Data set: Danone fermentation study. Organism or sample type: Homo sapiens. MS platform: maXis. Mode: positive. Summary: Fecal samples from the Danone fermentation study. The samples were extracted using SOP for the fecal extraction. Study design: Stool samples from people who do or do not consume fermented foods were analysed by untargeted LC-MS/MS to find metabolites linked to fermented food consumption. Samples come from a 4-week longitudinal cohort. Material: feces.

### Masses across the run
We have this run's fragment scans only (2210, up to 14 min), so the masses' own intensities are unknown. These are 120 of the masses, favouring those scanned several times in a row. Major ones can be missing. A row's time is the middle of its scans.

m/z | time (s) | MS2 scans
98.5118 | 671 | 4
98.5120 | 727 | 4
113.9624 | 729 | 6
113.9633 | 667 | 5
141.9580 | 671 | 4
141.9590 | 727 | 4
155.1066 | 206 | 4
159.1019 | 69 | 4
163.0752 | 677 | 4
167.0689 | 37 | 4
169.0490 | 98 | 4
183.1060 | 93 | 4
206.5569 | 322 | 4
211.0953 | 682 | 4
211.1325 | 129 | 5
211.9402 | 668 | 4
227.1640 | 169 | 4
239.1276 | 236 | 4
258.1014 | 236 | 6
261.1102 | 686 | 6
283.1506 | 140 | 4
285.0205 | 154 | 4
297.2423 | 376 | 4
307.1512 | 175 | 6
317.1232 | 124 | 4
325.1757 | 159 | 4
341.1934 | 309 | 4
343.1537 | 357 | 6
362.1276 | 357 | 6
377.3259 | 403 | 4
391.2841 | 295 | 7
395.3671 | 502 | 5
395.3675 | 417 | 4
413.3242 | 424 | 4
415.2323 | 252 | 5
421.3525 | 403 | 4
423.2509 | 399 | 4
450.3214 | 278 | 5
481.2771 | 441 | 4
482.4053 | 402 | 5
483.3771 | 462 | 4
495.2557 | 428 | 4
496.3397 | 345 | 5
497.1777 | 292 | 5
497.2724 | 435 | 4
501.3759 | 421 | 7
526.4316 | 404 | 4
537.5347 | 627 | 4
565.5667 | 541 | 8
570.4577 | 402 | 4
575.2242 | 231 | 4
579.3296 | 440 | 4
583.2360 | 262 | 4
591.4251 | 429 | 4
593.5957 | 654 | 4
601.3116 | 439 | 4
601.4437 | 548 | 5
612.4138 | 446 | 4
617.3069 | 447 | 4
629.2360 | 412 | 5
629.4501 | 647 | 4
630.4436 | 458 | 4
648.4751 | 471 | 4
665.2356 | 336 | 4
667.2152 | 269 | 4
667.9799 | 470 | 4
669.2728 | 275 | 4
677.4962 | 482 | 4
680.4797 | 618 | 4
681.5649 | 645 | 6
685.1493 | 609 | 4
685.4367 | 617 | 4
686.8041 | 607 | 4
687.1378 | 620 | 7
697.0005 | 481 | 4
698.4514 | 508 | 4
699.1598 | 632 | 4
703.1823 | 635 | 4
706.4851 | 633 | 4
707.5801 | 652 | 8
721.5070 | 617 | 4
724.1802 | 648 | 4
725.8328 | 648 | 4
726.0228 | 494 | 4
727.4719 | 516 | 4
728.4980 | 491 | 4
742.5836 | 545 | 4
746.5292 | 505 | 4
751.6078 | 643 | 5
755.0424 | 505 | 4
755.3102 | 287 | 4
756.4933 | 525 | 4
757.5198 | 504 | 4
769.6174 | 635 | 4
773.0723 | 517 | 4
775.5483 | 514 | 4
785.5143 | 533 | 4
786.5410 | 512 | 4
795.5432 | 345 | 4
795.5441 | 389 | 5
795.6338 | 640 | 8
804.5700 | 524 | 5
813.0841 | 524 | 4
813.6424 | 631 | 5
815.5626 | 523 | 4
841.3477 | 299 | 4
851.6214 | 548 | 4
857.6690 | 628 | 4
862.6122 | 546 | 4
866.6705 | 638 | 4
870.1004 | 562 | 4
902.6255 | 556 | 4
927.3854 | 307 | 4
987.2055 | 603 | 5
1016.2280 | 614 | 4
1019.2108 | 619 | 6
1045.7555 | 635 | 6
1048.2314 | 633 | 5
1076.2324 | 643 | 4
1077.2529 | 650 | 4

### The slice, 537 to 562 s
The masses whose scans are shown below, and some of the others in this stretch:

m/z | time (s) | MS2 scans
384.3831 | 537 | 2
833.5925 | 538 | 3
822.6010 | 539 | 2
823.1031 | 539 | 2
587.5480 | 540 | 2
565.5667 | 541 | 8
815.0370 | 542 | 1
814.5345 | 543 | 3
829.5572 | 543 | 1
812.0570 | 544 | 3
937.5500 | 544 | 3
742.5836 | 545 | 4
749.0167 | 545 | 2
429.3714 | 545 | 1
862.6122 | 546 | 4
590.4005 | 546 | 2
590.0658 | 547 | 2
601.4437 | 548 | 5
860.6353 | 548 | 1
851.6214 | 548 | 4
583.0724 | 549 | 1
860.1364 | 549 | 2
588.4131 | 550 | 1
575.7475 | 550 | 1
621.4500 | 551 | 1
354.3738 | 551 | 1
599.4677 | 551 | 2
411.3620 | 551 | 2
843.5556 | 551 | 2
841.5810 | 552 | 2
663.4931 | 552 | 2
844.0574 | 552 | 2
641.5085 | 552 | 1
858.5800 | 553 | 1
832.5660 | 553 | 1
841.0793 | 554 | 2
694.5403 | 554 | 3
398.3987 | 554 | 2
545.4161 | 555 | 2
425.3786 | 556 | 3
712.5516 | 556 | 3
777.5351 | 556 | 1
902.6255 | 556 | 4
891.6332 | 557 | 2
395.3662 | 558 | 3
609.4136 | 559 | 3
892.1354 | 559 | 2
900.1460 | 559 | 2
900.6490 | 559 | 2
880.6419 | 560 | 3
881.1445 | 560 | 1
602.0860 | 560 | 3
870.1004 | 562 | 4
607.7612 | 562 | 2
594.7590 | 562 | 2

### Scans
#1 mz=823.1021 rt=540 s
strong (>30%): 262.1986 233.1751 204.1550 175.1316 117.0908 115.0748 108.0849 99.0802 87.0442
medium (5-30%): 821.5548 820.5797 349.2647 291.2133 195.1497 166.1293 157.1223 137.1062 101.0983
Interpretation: Small ions: 157.1223 C9H17O2+, 137.1062 C8H13N2+, 87.0442 C4H7O2+.

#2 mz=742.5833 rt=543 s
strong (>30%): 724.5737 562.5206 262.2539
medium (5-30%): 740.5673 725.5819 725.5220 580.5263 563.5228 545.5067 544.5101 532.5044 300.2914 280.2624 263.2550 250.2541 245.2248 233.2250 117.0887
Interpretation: Ion formula C42H80NO9+; adduct and structure open. Estimated probability 0.99. Class: Sphingolipids.
Fragment ions: 725.5819 C42H79NO8+•; 724.5737 C42H78NO8+ (H2O lost); 580.5263 C36H70NO4+; 562.5206 C36H68NO3+; 545.5067 C40H65+; 544.5101 C36H66NO2+; 280.2624 C18H34NO+; 262.2539 C18H32N+; 245.2248 C18H29+; 233.2250 C17H29+

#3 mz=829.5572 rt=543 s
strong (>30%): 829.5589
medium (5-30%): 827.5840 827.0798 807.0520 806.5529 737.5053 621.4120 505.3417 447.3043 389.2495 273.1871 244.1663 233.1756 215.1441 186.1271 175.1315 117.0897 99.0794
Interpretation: No confident match or formula.

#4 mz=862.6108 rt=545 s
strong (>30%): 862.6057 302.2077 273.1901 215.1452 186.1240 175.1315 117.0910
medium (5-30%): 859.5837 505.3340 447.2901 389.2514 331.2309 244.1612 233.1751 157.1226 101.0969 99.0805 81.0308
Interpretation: Small ions: 157.1226 C9H17O2+, 117.0910 C6H13O2+, 99.0805 C6H11O+.

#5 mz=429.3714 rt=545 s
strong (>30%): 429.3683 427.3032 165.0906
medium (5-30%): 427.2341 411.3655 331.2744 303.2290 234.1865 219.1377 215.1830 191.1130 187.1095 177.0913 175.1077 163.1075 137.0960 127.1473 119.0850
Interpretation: Small ions: 163.1075 C6H15N2O3+, 137.0960 C9H13O+, 127.1473 C9H19+, 119.0850 C9H11+.

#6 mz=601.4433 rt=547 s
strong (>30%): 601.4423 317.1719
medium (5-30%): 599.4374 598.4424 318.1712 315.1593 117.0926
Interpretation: Tentative composition C37H61O6+. This scan alone may not settle the call.

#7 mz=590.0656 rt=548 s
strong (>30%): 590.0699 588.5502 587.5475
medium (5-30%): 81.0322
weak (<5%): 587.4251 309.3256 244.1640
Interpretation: Likely inorganic or metal-containing ion. This scan alone may not settle the call. Estimated probability 0.78.

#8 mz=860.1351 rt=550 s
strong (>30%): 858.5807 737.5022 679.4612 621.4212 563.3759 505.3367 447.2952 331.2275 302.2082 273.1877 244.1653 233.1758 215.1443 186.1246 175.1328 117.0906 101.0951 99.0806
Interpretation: Small ions: 99.0806 C6H11O+.

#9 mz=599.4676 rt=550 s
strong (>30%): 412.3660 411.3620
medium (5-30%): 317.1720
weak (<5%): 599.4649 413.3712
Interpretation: Tentative composition C38H63O5+. This scan alone may not settle the call. Estimated probability 0.71.
Fragment ions: 599.4649 precursor; 411.3620 C29H47O+

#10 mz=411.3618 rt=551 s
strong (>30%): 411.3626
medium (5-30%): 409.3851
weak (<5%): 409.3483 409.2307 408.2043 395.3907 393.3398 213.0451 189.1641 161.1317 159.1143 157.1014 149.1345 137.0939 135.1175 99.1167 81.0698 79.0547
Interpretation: Ion formula C29H47O+; adduct and structure open. This scan alone may not settle the call.

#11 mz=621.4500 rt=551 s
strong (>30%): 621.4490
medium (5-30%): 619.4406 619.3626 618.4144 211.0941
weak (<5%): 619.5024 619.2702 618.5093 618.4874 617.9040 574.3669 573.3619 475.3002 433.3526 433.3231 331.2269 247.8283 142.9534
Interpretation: Tentative composition C38H62NaO5+. This ion alone may not settle the call.

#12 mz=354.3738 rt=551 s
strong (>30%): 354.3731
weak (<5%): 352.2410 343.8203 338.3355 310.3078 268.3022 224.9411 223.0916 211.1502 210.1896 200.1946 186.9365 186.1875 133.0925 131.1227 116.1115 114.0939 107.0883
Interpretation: Tentative composition C23H48NO+. This scan alone may not settle the call.

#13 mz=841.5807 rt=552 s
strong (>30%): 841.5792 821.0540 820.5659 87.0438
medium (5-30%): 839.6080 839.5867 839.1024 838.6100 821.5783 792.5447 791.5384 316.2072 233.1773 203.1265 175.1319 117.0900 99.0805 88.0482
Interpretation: Small ions: 99.0805 C6H11O+, 87.0438 C4H7O2+.

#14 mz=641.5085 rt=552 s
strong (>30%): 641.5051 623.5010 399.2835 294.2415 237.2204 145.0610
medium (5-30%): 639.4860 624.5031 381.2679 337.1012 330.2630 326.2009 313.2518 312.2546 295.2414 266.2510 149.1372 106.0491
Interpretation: C36H69N2O7+; most likely C36H68N2O7 as [M+H]+. No structure assigned. Estimated probability 0.92.
Fragment ions: 641.5051 precursor; 623.5010 C36H67N2O6+ (H2O lost); 399.2835 C21H39N2O5+; 330.2630 C18H36NO4+; 326.2009 C25H26+•; 313.2518 C22H33O+; 312.2546 C18H34NO3+; 295.2414 C22H31+; 294.2415 C18H32NO2+; 237.2204 C16H29O+; 145.0610 C5H9N2O3+; 106.0491 C3H8NO3+
Ranked candidates for C36H68N2O7 [M+H]+: Topostin D (D640), CCCCCCCCCCCCCC(CC(=O)NCC(=O)NC(CO)C(=O)O)OC(=O)CCCCCCCCCCCC(C)C, p=14%; CC(C)CCCCCCCCCCCC(=O)OC(CCCCCCCCCCC(C)C)CC(=O)NCC(=O)NC(CO)C(=O)O, p=14%; NAGlySer 15:0/16:0, CCCCCCCCCCCCCCC(=O)OC(CCCCCCCC)CCCCCCC(=O)NCC(=O)NC(CO)C(=O)O, p=4%; none of these, p=68%

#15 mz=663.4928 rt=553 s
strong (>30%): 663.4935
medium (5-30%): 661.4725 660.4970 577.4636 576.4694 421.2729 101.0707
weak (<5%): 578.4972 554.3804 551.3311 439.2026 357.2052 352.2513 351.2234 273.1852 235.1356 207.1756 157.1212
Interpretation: Appears at about the same time as scan 14, and together they fit one molecule, C36H68N2O7, as [M+H]+ there and [M+Na]+ here. The ion is then C36H68N2NaO7+.

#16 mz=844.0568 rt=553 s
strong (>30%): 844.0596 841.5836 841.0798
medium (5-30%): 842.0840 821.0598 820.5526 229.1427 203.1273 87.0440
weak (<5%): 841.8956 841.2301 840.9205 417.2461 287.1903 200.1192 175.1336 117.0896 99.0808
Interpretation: Small ions: 99.0808 C6H11O+, 87.0440 C4H7O2+.

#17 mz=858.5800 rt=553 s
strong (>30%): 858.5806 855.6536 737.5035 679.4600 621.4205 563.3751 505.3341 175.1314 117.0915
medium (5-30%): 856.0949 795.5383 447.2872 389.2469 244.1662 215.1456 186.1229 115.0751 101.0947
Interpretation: Small ions: 117.0915 C6H13O2+.

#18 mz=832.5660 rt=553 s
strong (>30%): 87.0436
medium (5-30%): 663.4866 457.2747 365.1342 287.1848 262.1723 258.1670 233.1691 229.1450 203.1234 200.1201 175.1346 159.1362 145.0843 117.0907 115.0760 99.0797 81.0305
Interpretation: Small ions: 115.0760 C6H11O2+, 87.0436 C4H7O2+.

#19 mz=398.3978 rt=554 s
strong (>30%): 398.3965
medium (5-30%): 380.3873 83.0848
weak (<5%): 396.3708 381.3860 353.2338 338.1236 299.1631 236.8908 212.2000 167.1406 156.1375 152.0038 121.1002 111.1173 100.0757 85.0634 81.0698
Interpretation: Tentative composition C25H52NO2+. This scan alone may not settle the call.

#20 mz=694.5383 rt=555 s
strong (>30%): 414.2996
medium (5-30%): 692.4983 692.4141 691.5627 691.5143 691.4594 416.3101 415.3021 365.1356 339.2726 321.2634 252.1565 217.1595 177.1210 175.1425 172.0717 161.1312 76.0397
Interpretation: Tentative composition C44H72NO5+. This scan alone may not settle the call. Estimated probability 0.87.
Fragment ions: 414.2996 C26H40NO3+; 321.2634 C17H37O5+; 217.1595 C15H21O+; 76.0397 C2H6NO2+

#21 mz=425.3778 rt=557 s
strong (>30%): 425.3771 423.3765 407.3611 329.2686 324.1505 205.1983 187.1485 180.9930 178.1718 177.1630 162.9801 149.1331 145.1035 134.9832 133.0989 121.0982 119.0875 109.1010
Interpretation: Tentative composition C30H49O+. Much of the strong signal is not assigned to this ion.

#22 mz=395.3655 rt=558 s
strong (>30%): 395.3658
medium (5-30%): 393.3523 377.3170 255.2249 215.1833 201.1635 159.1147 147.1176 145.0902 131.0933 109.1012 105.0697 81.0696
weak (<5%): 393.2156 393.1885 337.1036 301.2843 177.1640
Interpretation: Ion formula C29H47+; adduct and structure open. This scan alone may not settle the call.

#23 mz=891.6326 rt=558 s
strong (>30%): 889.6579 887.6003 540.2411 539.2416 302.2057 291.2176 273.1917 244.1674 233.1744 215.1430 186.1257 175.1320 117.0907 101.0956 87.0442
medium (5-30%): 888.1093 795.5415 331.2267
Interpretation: Small ions: 87.0442 C4H7O2+.

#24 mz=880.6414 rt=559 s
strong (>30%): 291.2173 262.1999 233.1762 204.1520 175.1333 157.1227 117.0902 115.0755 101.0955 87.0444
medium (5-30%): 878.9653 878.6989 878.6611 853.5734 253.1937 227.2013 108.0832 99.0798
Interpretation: Small ions: 157.1227 C9H17O2+, 115.0755 C6H11O2+, 87.0444 C4H7O2+.

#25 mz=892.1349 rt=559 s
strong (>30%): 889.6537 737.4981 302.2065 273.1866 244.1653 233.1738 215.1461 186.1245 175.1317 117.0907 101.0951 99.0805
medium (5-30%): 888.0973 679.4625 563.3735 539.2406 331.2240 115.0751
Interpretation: Small ions: 99.0805 C6H11O+.

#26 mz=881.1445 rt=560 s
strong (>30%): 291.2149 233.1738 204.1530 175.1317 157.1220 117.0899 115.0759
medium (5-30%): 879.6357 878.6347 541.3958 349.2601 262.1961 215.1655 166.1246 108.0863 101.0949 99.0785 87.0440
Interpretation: Small ions: 115.0759 C6H11O2+, 87.0440 C4H7O2+.

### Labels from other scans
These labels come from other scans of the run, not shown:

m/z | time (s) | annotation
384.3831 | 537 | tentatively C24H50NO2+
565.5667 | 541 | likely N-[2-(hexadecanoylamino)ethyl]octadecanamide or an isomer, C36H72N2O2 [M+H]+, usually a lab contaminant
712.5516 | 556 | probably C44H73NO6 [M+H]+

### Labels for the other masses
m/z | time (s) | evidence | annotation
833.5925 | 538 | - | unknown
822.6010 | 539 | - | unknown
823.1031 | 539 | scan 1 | unknown
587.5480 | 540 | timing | probably [M+Na]+ of the molecule that gives 565.5667 (likely N-[2-(hexadecanoylamino)ethyl]octadecanamide or an isomer), usually a lab contaminant
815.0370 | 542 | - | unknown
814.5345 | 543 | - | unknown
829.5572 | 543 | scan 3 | unknown
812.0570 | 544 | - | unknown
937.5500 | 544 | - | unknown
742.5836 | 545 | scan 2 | C42H80NO9+
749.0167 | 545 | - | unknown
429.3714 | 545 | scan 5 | unknown
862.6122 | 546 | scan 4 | unknown
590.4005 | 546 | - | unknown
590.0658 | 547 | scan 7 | probably an inorganic or metal-containing ion
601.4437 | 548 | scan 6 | tentatively C37H61O6+
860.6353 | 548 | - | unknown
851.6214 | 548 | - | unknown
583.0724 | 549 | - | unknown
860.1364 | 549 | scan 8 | unknown
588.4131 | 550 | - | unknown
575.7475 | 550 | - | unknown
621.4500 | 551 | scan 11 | tentatively C38H62NaO5+
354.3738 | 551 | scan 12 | tentatively C23H48NO+
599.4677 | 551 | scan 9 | tentatively C38H63O5+
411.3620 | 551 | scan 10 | probably C29H47O+
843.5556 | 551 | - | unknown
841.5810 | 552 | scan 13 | unknown
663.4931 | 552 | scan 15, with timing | probably [M+Na]+ of the molecule that gives 641.5085 (C36H68N2O7)
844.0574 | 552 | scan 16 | unknown
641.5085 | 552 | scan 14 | probably C36H68N2O7 [M+H]+
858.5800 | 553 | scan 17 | unknown
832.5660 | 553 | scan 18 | unknown
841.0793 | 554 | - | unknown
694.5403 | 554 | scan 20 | tentatively C44H72NO5+
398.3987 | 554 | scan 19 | tentatively C25H52NO2+
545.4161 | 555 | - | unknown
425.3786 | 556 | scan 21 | tentatively C30H49O+ (the spectrum may be mixed)
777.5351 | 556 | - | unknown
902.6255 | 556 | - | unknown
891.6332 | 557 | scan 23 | unknown
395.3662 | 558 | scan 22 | probably C29H47+
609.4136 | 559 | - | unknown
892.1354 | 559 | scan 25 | unknown
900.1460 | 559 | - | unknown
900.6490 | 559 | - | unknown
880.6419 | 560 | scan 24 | unknown
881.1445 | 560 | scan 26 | unknown
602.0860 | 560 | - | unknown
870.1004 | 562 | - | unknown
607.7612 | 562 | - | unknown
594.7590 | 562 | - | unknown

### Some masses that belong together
- At 541 s, 2 masses probably come from one molecule, likely N-[2-(hexadecanoylamino)ethyl]octadecanamide or an isomer (C36H72N2O2), usually a lab contaminant: 565.5667 [M+H]+ and 587.5480 [M+Na]+.
- At 552 s, 2 masses probably come from one molecule, C36H68N2O7: 641.5085 [M+H]+ and 663.4931 [M+Na]+.